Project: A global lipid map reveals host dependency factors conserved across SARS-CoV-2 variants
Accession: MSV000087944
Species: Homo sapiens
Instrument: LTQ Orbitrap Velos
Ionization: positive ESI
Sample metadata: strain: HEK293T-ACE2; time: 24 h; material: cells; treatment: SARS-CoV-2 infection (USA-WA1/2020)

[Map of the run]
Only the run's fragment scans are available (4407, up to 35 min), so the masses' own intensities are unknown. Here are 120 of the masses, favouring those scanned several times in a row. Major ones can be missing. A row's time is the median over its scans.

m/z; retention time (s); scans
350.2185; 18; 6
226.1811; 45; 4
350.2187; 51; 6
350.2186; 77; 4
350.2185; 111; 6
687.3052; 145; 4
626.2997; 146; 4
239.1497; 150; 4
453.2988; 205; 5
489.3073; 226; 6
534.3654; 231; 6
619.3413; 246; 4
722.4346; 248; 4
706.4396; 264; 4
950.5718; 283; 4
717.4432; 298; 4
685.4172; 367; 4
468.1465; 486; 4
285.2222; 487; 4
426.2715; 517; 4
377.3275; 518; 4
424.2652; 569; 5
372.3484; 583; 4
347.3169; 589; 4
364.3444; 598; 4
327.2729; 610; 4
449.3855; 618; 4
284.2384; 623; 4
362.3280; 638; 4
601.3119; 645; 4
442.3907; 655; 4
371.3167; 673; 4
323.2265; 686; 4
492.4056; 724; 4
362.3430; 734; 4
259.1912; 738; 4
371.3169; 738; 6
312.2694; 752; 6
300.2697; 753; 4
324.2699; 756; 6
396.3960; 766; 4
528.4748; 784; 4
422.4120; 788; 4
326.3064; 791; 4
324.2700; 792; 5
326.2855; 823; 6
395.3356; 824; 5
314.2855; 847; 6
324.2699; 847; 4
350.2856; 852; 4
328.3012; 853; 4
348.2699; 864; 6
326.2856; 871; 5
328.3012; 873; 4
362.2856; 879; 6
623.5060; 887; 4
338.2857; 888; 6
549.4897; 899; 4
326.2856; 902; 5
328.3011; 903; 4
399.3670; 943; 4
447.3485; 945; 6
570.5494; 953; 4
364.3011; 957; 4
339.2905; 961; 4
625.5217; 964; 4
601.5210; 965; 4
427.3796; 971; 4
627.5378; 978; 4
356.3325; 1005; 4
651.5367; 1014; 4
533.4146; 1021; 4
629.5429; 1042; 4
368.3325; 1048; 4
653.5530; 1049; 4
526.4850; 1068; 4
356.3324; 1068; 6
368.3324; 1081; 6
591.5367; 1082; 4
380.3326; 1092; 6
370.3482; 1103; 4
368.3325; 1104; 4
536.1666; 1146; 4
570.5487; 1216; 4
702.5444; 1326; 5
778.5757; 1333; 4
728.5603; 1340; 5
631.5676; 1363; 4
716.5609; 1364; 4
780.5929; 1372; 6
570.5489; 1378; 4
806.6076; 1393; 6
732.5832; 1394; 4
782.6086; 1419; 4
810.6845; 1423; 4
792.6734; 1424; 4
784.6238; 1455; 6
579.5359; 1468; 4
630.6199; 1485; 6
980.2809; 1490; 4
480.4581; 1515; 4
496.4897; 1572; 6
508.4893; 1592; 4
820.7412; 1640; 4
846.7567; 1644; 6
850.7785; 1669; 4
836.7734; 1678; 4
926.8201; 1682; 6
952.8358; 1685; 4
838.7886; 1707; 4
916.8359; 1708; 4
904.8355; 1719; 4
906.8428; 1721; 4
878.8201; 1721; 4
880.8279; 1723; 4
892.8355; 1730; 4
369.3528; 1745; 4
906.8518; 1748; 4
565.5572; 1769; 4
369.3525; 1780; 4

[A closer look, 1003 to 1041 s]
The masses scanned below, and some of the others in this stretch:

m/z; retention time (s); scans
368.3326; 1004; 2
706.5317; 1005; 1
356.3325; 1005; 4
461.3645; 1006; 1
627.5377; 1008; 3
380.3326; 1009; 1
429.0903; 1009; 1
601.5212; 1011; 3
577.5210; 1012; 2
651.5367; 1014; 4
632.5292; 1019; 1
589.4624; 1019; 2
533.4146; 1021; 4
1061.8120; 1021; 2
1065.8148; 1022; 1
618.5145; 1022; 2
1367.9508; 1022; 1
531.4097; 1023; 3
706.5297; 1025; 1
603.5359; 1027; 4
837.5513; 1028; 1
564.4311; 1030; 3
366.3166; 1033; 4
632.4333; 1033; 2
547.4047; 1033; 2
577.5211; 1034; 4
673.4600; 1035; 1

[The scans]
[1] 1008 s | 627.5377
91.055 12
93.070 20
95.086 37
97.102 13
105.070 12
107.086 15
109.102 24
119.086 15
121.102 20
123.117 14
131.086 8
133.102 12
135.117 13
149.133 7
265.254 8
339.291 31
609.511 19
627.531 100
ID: Candidate ion formulas, none certain: C41H71O4+, score 0.55. Assuming C41H71O4+: fragments: 339.291 C21H39O3+, 265.254 C18H33O+, 149.133 C11H17+, 135.117 C10H15+, 133.102 C10H13+, 131.086 C10H11+, 123.117 C9H15+, 121.102 C9H13+, 119.086 C9H11+, 109.102 C8H13+, 107.086 C8H11+, 105.070 C8H9+, 97.102 C7H13+, 95.086 C7H11+, 93.070 C7H9+, 91.055 C7H7+.

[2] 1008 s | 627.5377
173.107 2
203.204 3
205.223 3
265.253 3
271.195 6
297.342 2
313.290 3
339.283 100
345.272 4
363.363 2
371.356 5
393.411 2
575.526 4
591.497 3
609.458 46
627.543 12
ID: Ion formula C41H71O4+; adduct and structure open. A better scan would help confirm this. Much of the strong signal is not assigned to this ion.

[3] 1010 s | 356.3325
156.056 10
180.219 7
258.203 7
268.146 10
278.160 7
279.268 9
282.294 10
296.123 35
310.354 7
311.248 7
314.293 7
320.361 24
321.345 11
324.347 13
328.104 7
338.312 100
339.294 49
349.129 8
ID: Fragments with one fitting formula: 156.056 C9H6N3+.

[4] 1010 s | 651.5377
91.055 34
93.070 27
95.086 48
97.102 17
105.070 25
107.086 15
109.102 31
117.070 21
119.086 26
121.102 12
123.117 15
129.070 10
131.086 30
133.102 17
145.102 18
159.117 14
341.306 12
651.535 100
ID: Likely formula C43H72O5 ([M+H-H2O]+, ion C43H71O4+). Class: Glycerolipids.
Assigned peaks:
- 91.055 C7H7+
- 93.070 C7H9+
- 95.086 C7H11+
- 97.102 C7H13+
- 105.070 C8H9+
- 107.086 C8H11+
- 109.102 C8H13+
- 117.070 C9H9+
- 119.086 C9H11+
- 121.102 C9H13+
- 123.117 C9H15+
- 129.070 C10H9+
- 131.086 C10H11+
- 133.102 C10H13+
- 145.102 C11H13+
- 159.117 C12H15+
- 341.306 C21H41O3+
- 651.535 C43H71O4+ (precursor)

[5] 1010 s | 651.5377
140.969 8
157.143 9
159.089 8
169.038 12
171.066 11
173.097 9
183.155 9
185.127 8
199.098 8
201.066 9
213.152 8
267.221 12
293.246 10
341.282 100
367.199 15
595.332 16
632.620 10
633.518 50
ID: Tentative composition C43H71O4+. A better scan would help confirm this.

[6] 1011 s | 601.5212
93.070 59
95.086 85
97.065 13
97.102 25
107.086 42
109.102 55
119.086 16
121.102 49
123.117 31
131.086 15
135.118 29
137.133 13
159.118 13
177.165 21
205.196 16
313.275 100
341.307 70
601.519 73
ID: Tentative composition C39H69O4+.
Assigned peaks:
- 93.070 C7H9+
- 95.086 C7H11+
- 97.065 C6H9O+
- 97.102 C7H13+
- 107.086 C8H11+
- 109.102 C8H13+
- 119.086 C9H11+
- 121.102 C9H13+
- 123.117 C9H15+
- 131.086 C10H11+
- 135.118 C10H15+
- 137.133 C10H17+
- 159.118 C12H15+
- 177.165 C13H21+
- 205.196 C15H25+
- 313.275 C19H37O3+
- 341.307 C21H41O3+
- 601.519 C39H69O4+ (precursor)

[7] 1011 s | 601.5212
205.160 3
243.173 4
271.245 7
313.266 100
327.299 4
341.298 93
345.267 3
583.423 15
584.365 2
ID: Ion formula C39H69O4+; adduct and structure open. A better scan would help confirm this. Much of the strong signal is not assigned to this ion.

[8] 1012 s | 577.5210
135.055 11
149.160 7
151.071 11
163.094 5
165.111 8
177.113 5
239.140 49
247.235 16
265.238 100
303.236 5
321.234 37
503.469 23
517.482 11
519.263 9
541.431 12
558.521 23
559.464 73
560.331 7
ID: Tentative composition C37H69O4+. A better scan would help confirm this. Much of the strong signal is not assigned to this ion.

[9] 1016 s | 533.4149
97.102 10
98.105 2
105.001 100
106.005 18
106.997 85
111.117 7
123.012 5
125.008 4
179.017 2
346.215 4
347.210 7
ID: Fragments with one fitting formula: 111.117 C8H15+, 97.102 C7H13+.

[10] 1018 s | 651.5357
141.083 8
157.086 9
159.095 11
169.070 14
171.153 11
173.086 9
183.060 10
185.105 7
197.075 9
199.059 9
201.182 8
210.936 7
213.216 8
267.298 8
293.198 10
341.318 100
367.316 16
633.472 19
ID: Ion formula C43H71O4+; adduct and structure open. A better scan would help confirm this.

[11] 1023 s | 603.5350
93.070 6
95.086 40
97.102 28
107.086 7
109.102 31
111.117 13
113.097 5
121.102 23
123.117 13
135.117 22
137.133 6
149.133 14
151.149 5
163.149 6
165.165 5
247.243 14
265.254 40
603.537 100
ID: Likely formula C39H72O5 ([M+H-H2O]+, ion C39H71O4+). Class: Glycerolipids.
Assigned peaks:
- 93.070 C7H9+
- 95.086 C7H11+
- 97.102 C7H13+
- 107.086 C8H11+
- 109.102 C8H13+
- 111.117 C8H15+
- 113.097 C7H13O+
- 121.102 C9H13+
- 123.117 C9H15+
- 135.117 C10H15+
- 137.133 C10H17+
- 149.133 C11H17+
- 151.149 C11H19+
- 163.149 C12H19+
- 165.165 C12H21+
- 247.243 C18H31+
- 265.254 C18H33O+
- 603.537 C39H71O4+ (precursor)

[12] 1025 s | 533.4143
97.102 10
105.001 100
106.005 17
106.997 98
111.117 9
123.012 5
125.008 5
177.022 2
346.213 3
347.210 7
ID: Fragments with one fitting formula: 111.117 C8H15+, 97.102 C7H13+.

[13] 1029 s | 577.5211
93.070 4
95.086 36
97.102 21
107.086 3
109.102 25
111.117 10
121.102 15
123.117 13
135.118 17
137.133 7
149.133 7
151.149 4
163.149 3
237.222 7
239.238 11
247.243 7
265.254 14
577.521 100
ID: Ion formula C37H69O4+; adduct and structure open.
Assigned peaks:
- 93.070 C7H9+
- 95.086 C7H11+
- 97.102 C7H13+
- 107.086 C8H11+
- 109.102 C8H13+
- 111.117 C8H15+
- 121.102 C9H13+
- 123.117 C9H15+
- 135.118 C10H15+
- 137.133 C10H17+
- 149.133 C11H17+
- 151.149 C11H19+
- 163.149 C12H19+
- 237.222 C16H29O+
- 239.238 C16H31O+
- 247.243 C18H31+
- 265.254 C18H33O+
- 577.521 C37H69O4+ (precursor)

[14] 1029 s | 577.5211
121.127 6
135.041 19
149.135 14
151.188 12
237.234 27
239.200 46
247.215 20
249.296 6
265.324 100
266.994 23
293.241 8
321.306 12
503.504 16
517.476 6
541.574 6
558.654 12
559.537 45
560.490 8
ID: Tentative composition C37H69O4+. Much of the strong signal is not assigned to this ion.

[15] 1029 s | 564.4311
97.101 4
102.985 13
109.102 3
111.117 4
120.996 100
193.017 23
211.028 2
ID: Likely formula C30H58O6S ([M+NH4]+, ion C30H62NO6S+).
Chance of each structure for C30H58O6S [M+NH4]+:
- 0.46 Propanoic acid, 3,3'-sulfonylbis-, didodecyl ester, CCCCCCCCCCCCOC(=O)CCS(=O)(=O)CCC(=O)OCCCCCCCCCCCC
- 0.54 other
Assigned peaks:
- 97.101 C7H13+
- 102.985 C3H3O2S+
- 120.996 C3H5O3S+
- 193.017 C6H9O5S+

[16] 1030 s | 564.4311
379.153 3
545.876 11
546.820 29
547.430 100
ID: Ion formula C30H62NO6S+; adduct and structure open. A better scan would help confirm this.

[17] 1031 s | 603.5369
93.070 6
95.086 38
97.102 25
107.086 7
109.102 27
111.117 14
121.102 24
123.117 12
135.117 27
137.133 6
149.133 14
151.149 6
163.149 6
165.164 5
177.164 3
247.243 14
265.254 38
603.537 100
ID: Likely formula C39H72O5 ([M+H-H2O]+, ion C39H71O4+). Class: Glycerolipids.
Assigned peaks:
- 93.070 C7H9+
- 95.086 C7H11+
- 97.102 C7H13+
- 107.086 C8H11+
- 109.102 C8H13+
- 111.117 C8H15+
- 121.102 C9H13+
- 123.117 C9H15+
- 135.117 C10H15+
- 137.133 C10H17+
- 149.133 C11H17+
- 151.149 C11H19+
- 163.149 C12H19+
- 165.164 C12H21+
- 177.164 C13H21+
- 247.243 C18H31+
- 265.254 C18H33O+
- 603.537 C39H71O4+ (precursor)

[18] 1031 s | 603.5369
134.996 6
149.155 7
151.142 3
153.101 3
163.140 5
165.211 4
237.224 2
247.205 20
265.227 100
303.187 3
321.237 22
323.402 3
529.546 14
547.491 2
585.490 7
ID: Tentative composition C39H71O4+. Much of the strong signal is not assigned to this ion.

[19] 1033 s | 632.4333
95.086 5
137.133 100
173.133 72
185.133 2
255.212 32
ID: Candidate ion formulas, none certain: C40H58NO5+, score 0.77. Assuming C40H58NO5+: fragments: 255.212 C19H27+, 173.133 C13H17+, 137.133 C10H17+, 95.086 C7H11+.

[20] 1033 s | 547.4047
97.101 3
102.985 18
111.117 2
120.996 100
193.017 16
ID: Elutes with scan 15, and together they fit one molecule, C30H58O6S, as [M+NH4]+ there and [M+H]+ here. That would make the ion C30H59O6S+.
Assigned peaks:
- 102.985 C3H3O2S+
- 120.996 C3H5O3S+
- 193.017 C6H9O5S+

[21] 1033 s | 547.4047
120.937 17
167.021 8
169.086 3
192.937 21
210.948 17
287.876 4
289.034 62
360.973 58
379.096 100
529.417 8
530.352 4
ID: Elutes with scan 15, and together they fit one molecule, C30H58O6S, as [M+NH4]+ there and [M+H]+ here. So this ion is probably C30H59O6S+.

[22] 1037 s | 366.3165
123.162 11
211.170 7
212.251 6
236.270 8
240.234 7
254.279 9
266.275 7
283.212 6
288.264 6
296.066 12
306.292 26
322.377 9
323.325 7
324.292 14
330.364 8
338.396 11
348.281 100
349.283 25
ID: Tentative composition C26H40N+.

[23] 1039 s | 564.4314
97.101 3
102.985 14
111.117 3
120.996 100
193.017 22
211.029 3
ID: Likely formula C30H58O6S ([M+NH4]+, ion C30H62NO6S+).
Chance of each structure for C30H58O6S [M+NH4]+:
- 0.46 Propanoic acid, 3,3'-sulfonylbis-, didodecyl ester, CCCCCCCCCCCCOC(=O)CCS(=O)(=O)CCC(=O)OCCCCCCCCCCCC
- 0.54 other
Assigned peaks:
- 102.985 C3H3O2S+
- 120.996 C3H5O3S+
- 193.017 C6H9O5S+

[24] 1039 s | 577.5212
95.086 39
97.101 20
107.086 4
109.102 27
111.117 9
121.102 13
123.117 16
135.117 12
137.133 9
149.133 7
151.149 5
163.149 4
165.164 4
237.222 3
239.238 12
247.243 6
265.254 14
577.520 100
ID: Ion formula C37H69O4+; adduct and structure open. Class: Glycerolipids.
Assigned peaks:
- 95.086 C7H11+
- 97.101 C7H13+
- 107.086 C8H11+
- 109.102 C8H13+
- 111.117 C8H15+
- 121.102 C9H13+
- 123.117 C9H15+
- 135.117 C10H15+
- 137.133 C10H17+
- 149.133 C11H17+
- 151.149 C11H19+
- 163.149 C12H19+
- 165.164 C12H21+
- 237.222 C16H29O+
- 239.238 C16H31O+
- 247.243 C18H31+
- 265.254 C18H33O+
- 577.520 C37H69O4+ (precursor)

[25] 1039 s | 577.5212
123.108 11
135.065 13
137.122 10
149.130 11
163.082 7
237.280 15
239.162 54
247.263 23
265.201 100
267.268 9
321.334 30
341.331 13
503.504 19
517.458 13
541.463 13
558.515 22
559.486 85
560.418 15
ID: Tentative composition C37H69O4+. A better scan would help confirm this. Much of the strong signal is not assigned to this ion.

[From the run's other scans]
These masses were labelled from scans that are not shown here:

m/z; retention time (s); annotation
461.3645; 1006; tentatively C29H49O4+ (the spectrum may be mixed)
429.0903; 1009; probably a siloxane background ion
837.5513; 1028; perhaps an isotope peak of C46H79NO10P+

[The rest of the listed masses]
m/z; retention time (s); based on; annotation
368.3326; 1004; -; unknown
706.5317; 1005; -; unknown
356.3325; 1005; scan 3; unknown
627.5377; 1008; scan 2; probably C41H71O4+ (the spectrum may be mixed)
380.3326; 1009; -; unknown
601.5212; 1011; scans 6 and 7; tentatively C39H69O4+
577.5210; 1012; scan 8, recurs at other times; tentatively C37H69O4+ (the spectrum may be mixed) (perhaps background, or a peak's tail)
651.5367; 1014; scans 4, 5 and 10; probably C43H72O5 [M+H-H2O]+
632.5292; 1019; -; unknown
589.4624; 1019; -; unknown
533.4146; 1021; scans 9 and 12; unknown
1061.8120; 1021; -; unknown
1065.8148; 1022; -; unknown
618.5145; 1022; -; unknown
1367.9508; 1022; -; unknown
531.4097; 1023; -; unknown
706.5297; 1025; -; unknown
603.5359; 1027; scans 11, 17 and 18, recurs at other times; probably C39H72O5 [M+H-H2O]+ (perhaps background, or a peak's tail)
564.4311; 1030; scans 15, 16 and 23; probably C30H58O6S [M+NH4]+
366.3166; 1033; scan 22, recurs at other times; tentatively C26H40N+ (perhaps background, or a peak's tail)
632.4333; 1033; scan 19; unknown
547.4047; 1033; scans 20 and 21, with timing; probably [M+H]+ of the molecule that gives 564.4311 (C30H58O6S)
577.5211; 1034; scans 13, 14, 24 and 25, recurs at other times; C37H69O4+ (perhaps background, or a peak's tail)
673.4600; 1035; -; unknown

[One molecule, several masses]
- At 1030 s, 2 masses probably come from one molecule, C30H58O6S: 564.4311 [M+NH4]+ and 547.4047 [M+H]+.